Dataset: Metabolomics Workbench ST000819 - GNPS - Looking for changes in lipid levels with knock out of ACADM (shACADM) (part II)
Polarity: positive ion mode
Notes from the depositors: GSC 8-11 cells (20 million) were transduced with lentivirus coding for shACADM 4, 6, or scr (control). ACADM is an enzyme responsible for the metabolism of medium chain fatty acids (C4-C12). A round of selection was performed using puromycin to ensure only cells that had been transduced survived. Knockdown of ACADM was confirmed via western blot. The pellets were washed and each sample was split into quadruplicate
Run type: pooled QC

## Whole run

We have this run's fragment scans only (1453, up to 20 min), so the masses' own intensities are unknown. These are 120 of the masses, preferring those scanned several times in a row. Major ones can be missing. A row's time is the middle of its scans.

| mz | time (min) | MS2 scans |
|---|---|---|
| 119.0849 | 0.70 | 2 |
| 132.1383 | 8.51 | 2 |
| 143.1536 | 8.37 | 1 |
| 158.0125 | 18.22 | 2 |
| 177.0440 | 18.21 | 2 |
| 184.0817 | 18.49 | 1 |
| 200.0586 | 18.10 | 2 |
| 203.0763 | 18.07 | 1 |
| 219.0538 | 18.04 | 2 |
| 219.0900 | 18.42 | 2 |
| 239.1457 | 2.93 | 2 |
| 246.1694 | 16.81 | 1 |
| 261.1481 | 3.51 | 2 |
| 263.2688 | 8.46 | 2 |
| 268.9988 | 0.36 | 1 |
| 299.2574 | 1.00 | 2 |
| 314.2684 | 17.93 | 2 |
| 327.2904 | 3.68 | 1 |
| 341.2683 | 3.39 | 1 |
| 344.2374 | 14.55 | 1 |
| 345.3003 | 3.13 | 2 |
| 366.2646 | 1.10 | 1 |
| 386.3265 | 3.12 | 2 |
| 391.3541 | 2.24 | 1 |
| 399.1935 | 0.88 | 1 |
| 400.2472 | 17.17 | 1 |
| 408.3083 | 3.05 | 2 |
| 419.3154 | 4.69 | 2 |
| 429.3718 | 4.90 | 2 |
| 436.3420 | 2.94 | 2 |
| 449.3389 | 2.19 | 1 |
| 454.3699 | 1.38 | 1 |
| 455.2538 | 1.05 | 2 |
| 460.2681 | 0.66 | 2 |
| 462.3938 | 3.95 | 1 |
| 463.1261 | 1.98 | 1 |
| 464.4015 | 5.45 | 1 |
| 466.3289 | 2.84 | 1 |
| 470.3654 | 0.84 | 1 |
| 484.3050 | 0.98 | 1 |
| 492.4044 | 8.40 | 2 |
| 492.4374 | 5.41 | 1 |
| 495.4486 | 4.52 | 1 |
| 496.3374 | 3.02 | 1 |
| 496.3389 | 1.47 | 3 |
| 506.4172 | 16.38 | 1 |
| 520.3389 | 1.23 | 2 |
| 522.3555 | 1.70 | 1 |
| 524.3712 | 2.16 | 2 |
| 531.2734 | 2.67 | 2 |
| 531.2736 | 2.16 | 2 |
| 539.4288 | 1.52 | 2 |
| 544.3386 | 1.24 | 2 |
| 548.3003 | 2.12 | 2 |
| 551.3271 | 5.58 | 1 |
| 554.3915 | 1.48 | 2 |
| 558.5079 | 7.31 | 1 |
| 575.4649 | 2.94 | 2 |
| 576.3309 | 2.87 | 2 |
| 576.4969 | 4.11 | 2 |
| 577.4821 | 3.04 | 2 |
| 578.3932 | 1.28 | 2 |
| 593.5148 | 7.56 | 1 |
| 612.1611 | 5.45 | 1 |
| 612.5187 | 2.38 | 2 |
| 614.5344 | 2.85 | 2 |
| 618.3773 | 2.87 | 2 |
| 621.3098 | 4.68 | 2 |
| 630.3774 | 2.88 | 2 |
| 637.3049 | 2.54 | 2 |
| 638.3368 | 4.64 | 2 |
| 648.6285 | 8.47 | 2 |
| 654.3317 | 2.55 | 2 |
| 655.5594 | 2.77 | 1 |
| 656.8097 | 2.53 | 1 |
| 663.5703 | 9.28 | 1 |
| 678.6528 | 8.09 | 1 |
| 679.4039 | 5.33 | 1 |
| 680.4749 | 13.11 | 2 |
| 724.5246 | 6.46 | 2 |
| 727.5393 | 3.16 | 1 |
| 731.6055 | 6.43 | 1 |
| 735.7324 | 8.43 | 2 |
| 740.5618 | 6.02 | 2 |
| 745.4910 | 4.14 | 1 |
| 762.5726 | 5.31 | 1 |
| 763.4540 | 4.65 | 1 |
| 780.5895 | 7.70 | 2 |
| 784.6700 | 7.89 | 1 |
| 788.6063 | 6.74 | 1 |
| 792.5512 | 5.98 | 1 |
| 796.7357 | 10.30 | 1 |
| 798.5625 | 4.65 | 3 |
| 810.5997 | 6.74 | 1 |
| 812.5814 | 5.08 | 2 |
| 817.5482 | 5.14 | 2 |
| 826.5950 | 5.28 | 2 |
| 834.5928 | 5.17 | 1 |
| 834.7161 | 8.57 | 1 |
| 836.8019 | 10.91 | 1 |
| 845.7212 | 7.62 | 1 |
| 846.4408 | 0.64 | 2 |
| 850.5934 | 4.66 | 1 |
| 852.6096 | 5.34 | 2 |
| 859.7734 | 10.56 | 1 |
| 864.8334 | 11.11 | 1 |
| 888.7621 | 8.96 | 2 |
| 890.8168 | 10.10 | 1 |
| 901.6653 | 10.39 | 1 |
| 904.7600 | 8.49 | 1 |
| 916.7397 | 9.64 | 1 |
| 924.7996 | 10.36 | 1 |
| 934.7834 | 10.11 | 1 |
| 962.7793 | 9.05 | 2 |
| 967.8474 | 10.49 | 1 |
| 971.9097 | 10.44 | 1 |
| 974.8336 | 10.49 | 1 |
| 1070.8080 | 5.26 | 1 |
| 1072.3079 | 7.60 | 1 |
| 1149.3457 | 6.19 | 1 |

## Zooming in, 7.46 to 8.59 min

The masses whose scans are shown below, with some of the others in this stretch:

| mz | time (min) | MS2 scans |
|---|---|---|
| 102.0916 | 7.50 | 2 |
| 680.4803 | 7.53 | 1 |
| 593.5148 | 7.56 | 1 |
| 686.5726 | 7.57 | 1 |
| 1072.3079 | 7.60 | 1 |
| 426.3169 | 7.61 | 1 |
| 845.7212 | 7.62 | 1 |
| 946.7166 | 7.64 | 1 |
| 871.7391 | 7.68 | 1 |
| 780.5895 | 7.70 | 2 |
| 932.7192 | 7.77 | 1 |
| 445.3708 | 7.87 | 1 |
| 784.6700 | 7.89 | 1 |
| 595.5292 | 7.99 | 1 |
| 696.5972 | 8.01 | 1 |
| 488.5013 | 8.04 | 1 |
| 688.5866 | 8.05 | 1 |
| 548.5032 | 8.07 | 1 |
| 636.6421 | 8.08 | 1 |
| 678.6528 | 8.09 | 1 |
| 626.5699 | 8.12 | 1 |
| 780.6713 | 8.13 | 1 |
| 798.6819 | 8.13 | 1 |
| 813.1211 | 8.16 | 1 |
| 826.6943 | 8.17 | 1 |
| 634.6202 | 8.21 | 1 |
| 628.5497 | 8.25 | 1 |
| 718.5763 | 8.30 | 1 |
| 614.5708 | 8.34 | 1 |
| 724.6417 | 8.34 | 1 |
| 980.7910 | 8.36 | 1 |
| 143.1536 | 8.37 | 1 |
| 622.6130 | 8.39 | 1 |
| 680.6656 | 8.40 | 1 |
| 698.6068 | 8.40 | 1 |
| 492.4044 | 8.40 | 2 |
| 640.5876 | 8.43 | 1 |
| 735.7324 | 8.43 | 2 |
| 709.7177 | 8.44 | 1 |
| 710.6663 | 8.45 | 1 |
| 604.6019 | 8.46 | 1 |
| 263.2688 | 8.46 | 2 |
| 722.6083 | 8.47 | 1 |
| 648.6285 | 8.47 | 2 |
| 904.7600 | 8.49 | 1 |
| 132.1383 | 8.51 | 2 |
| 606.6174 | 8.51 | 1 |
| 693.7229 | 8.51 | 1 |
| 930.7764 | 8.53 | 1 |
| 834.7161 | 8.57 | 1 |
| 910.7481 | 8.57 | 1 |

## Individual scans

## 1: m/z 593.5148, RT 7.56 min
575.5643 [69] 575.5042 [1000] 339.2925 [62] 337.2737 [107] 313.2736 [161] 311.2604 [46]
Likely formula C37H68O5 ([M+H]+, ion C37H69O5+).
Assigned peaks:
  575.5042 = C37H67O4+
  337.2737 = C21H37O3+
  313.2736 = C19H37O3+

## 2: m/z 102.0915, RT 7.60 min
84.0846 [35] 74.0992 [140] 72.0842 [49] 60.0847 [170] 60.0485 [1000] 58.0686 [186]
Best ion formula, uncertain: C5H12NO+. Much of the strong signal is not assigned to this ion.

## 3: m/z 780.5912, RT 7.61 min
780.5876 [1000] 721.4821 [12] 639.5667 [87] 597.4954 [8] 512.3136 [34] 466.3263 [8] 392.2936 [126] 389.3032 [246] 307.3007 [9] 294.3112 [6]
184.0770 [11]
A weak lead: PE O-40:5, C45H82NO7P, [M+H]+.
Assigned peaks:
  780.5876 = C45H83NO7P+ precursor
  512.3136 = C27H47NO6P+
  389.3032 = C25H41O3+

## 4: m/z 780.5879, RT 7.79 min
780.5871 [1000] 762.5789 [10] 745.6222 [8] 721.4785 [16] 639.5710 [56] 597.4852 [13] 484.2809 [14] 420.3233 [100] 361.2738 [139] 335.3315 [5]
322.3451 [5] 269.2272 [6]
Likely formula C45H82NO7P ([M+H]+, ion C45H83NO7P+). Likely class: Glycerophospholipids.
Assigned peaks:
  780.5871 = C45H83NO7P+ precursor
  762.5789 = C45H81NO6P+
  639.5710 = C43H75O3+
  484.2809 = C25H43NO6P+
  420.3233 = C22H47NO4P+
  361.2738 = C23H37O3+
  269.2272 = C20H29+

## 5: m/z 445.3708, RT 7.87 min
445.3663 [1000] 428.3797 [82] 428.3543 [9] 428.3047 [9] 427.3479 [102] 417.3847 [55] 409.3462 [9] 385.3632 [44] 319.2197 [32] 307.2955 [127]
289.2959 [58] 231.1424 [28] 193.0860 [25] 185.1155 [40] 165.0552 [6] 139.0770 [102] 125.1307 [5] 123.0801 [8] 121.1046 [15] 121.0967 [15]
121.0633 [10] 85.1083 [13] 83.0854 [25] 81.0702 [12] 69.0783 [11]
Low-mass fragments fit 121.0967 C4H13N2O2+, 83.0854 C6H11+, 81.0702 C6H9+. No confident formula. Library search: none.

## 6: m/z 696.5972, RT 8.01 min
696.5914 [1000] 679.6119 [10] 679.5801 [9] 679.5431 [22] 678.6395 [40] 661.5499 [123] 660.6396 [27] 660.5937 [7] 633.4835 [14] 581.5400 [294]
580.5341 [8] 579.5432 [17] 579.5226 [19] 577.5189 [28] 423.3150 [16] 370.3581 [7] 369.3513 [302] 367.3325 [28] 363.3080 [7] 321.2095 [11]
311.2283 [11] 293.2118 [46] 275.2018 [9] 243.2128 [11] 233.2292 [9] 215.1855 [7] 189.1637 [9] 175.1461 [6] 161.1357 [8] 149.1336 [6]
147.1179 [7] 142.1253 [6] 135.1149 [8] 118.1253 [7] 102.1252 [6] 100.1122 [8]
Ion formula C45H78NO4+; adduct and structure open. Likely class: Steroids and steroid derivatives.
Assigned peaks:
  696.5914 = C45H78NO4+ precursor
  577.5189 = C37H69O4+
  369.3513 = C27H45+
  293.2118 = C18H29O3+

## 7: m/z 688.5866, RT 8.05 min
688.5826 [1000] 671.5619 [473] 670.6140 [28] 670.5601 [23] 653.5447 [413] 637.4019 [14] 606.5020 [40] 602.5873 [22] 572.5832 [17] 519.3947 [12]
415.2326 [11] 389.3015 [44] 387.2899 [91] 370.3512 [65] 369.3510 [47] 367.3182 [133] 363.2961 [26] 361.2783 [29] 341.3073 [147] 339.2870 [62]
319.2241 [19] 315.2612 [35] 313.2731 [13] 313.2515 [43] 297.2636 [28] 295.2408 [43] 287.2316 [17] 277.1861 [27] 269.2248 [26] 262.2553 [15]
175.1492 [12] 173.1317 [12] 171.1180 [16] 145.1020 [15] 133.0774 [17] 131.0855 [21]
C41H79NNaO5+ fits the precursor's mass; [M+Na]+ of C41H79NO5. Structure not assigned.
Assigned peaks:
  688.5826 = C41H79NNaO5+ precursor
  671.5619 = C41H76NaO5+
  389.3015 = C23H42NaO3+
  367.3182 = C21H44NaO3+
  339.2870 = C19H40NaO3+
  319.2241 = C18H32NaO3+
  131.0855 = C10H11+

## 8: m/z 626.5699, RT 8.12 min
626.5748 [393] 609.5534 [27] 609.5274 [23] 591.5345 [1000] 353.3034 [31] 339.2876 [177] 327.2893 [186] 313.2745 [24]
Likely formula C38H72O5 ([M+NH4]+, ion C38H76NO5+).
Assigned peaks:
  626.5748 = C38H76NO5+ precursor
  591.5345 = C38H71O4+
  339.2876 = C21H39O3+
  327.2893 = C20H39O3+

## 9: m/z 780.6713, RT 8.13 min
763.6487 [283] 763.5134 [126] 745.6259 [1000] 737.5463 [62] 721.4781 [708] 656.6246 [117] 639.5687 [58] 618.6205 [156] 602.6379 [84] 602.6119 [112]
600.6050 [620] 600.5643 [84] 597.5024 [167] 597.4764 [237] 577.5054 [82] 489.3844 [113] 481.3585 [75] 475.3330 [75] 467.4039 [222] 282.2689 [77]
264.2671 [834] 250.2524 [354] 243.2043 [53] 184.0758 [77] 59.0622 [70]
Best ion formula, uncertain: C47H90NO7+.

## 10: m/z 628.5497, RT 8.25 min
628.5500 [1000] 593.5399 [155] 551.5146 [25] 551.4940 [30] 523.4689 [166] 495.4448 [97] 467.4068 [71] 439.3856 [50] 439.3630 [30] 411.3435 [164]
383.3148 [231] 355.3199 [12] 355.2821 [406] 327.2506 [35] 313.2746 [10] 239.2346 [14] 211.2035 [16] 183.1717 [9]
Level 4: C37H74NO6+.
Assigned peaks:
  628.5500 = C37H74NO6+ precursor
  495.4448 = C34H57NO+•
  383.3148 = C23H43O4+

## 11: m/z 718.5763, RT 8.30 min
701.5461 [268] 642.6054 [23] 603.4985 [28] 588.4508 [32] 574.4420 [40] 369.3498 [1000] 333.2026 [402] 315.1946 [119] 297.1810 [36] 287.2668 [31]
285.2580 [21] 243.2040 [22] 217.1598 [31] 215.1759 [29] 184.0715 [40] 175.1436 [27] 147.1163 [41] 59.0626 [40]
Ranked ion formulas (unconfirmed): C42H76N3O6+ 0.24. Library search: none.

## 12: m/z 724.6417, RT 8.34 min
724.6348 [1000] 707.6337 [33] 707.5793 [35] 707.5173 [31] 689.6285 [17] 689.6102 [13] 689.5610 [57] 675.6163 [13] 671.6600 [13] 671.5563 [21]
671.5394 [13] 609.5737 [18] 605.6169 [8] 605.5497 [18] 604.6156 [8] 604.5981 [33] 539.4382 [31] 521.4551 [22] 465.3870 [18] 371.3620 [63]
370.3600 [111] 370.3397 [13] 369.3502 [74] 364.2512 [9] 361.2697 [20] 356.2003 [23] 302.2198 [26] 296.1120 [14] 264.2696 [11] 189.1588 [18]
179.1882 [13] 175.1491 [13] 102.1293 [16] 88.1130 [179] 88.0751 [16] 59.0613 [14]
Low-mass fragments fit 88.1130 C5H14N+, 88.0751 C4H10NO+, 59.0613 C2H7N2+. No confident formula. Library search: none.

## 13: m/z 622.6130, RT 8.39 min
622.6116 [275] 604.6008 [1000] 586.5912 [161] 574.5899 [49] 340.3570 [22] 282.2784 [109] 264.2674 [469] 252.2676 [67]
ceramide; Cer 18:1;O2/22:0; C40H79NO3; [M+H]+.
Assigned peaks:
  622.6116 = C40H80NO3+ precursor
  604.6008 = C40H78NO2+
  586.5912 = C40H76NO+
  574.5899 = C39H76NO+
  282.2784 = C18H36NO+
  264.2674 = C18H34N+
  252.2676 = C17H34N+

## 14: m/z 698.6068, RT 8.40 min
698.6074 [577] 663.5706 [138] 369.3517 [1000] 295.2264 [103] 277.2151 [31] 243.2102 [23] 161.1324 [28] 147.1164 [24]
Likely formula C45H76O4 ([M+NH4]+, ion C45H80NO4+). Likely class: Steroids and steroid derivatives.
Assigned peaks:
  698.6074 = C45H80NO4+ precursor
  663.5706 = C45H75O3+
  369.3517 = C27H45+
  295.2264 = C18H31O3+

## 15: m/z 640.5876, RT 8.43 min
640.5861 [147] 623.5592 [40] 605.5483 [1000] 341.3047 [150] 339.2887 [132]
Likely formula C39H74O5 ([M+NH4]+, ion C39H78NO5+). Likely class: Glycerolipids.
Assigned peaks:
  640.5861 = C39H78NO5+ precursor
  605.5483 = C39H73O4+
  341.3047 = C21H41O3+
  339.2887 = C21H39O3+

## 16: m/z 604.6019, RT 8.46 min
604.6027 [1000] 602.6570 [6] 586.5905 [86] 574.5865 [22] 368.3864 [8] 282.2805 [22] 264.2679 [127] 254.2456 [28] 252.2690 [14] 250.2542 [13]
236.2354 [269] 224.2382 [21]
Comes out with scan 13, and together they fit one molecule, C40H79NO3, as [M+H]+ there and [M+H-H2O]+ here. The ion is then C40H78NO2+.

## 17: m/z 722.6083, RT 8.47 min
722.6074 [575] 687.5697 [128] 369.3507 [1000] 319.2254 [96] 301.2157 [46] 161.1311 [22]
Ion formula C47H80NO4+; adduct and structure open. Likely class: Steroids and steroid derivatives.
Assigned peaks:
  722.6074 = C47H80NO4+ precursor
  687.5697 = C47H75O3+
  369.3507 = C27H45+
  319.2254 = C20H31O3+
  301.2157 = C20H29O2+

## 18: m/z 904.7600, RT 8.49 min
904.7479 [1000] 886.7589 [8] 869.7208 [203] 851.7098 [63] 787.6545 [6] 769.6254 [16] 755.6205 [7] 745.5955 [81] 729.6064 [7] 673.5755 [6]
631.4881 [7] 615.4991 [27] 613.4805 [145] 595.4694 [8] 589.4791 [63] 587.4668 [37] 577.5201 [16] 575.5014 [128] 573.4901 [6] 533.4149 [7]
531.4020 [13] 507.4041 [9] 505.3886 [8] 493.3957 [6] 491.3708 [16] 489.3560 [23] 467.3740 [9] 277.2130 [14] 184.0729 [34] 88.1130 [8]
Likely formula C55H98O8 ([M+NH4]+, ion C55H102NO8+). Likely class: Glycerolipids.
Assigned peaks:
  869.7208 = C55H97O7+
  851.7098 = C55H95O6+
  745.5955 = C46H81O7+
  615.4991 = C39H67O5+
  587.4668 = C37H63O5+
  577.5201 = C37H69O4+
  575.5014 = C37H67O4+
  531.4020 = C33H55O5+
  507.4041 = C31H55O5+
  505.3886 = C31H53O5+
  491.3708 = C30H51O5+
  489.3560 = C30H49O5+
  467.3740 = C28H51O5+

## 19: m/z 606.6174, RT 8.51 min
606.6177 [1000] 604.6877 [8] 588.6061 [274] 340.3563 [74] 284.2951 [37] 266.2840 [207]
Ion formula C40H80NO2+; adduct and structure open. Likely class: Sphingolipids.
Assigned peaks:
  606.6177 = C40H80NO2+ precursor
  588.6061 = C40H78NO+
  340.3563 = C22H46NO+
  284.2951 = C18H38NO+
  266.2840 = C18H36N+

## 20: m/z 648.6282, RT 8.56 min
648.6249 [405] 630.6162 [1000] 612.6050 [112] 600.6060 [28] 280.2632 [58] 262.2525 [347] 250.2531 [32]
Ion formula C42H82NO3+; adduct and structure open. Likely class: Sphingolipids.
Assigned peaks:
  648.6249 = C42H82NO3+ precursor
  630.6162 = C42H80NO2+
  612.6050 = C42H78NO+
  280.2632 = C18H34NO+
  262.2525 = C18H32N+

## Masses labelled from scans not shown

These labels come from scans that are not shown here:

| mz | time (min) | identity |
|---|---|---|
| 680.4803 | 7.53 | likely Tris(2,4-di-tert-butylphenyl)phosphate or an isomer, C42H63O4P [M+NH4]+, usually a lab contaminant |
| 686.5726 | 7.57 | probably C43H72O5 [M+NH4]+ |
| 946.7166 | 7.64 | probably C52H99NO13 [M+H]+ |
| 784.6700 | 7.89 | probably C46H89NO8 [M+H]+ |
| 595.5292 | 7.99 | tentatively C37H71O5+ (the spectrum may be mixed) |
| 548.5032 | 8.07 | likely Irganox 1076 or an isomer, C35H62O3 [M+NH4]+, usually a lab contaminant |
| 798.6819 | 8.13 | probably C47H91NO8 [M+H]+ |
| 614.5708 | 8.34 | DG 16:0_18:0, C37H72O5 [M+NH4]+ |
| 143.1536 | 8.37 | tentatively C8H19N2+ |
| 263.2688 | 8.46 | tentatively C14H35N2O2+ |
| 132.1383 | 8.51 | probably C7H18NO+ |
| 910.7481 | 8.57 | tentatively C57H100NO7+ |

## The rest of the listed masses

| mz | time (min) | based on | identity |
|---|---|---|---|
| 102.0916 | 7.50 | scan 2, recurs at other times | tentatively C5H12NO+ (the spectrum may be mixed) (perhaps background, or a peak's tail) |
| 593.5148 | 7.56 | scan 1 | probably C37H68O5 [M+H]+ |
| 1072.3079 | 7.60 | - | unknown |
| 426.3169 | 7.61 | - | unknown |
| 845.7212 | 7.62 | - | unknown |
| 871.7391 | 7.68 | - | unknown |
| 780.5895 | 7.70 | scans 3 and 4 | tentatively PE O-40:5, C45H82NO7P [M+H]+ |
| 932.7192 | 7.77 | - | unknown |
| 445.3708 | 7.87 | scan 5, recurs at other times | unknown (perhaps background, or a peak's tail) |
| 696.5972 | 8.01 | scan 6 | C45H78NO4+ |
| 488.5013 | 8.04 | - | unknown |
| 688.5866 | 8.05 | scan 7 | probably C41H79NO5 [M+Na]+ |
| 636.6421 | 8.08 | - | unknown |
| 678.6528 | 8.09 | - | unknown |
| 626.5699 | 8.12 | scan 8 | probably C38H72O5 [M+NH4]+ |
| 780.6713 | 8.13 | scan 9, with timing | probably [M+H-H2O]+ of the molecule that gives 798.6819 (C47H91NO8) |
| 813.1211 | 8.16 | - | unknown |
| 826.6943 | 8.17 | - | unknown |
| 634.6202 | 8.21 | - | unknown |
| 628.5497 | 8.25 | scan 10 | C37H74NO6+ |
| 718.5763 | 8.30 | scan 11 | unknown |
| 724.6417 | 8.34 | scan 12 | unknown |
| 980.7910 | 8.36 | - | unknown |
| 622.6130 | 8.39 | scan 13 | Cer 18:1;O2/22:0, C40H79NO3 [M+H]+ |
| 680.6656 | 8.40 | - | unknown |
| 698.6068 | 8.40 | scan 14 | probably C45H76O4 [M+NH4]+ |
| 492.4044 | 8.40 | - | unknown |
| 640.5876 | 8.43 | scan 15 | probably C39H74O5 [M+NH4]+ |
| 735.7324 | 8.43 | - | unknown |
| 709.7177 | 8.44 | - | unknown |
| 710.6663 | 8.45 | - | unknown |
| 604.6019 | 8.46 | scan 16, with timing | probably [M+H-H2O]+ of the molecule that gives 622.6130 (Cer 18:1;O2/22:0) |
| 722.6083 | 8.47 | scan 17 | C47H80NO4+ |
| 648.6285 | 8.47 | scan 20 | C42H82NO3+ |
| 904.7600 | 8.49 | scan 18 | probably C55H98O8 [M+NH4]+ |
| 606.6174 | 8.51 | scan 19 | C40H80NO2+ |
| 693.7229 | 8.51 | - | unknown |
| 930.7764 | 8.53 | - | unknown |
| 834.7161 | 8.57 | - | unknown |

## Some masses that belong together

- At 8.13 min, 2 masses probably come from one molecule, C47H91NO8: 798.6819 [M+H]+ and 780.6713 [M+H-H2O]+.
- At 8.39 min, 2 masses probably come from one molecule, Cer 18:1;O2/22:0 (C40H79NO3): 622.6130 [M+H]+ and 604.6019 [M+H-H2O]+.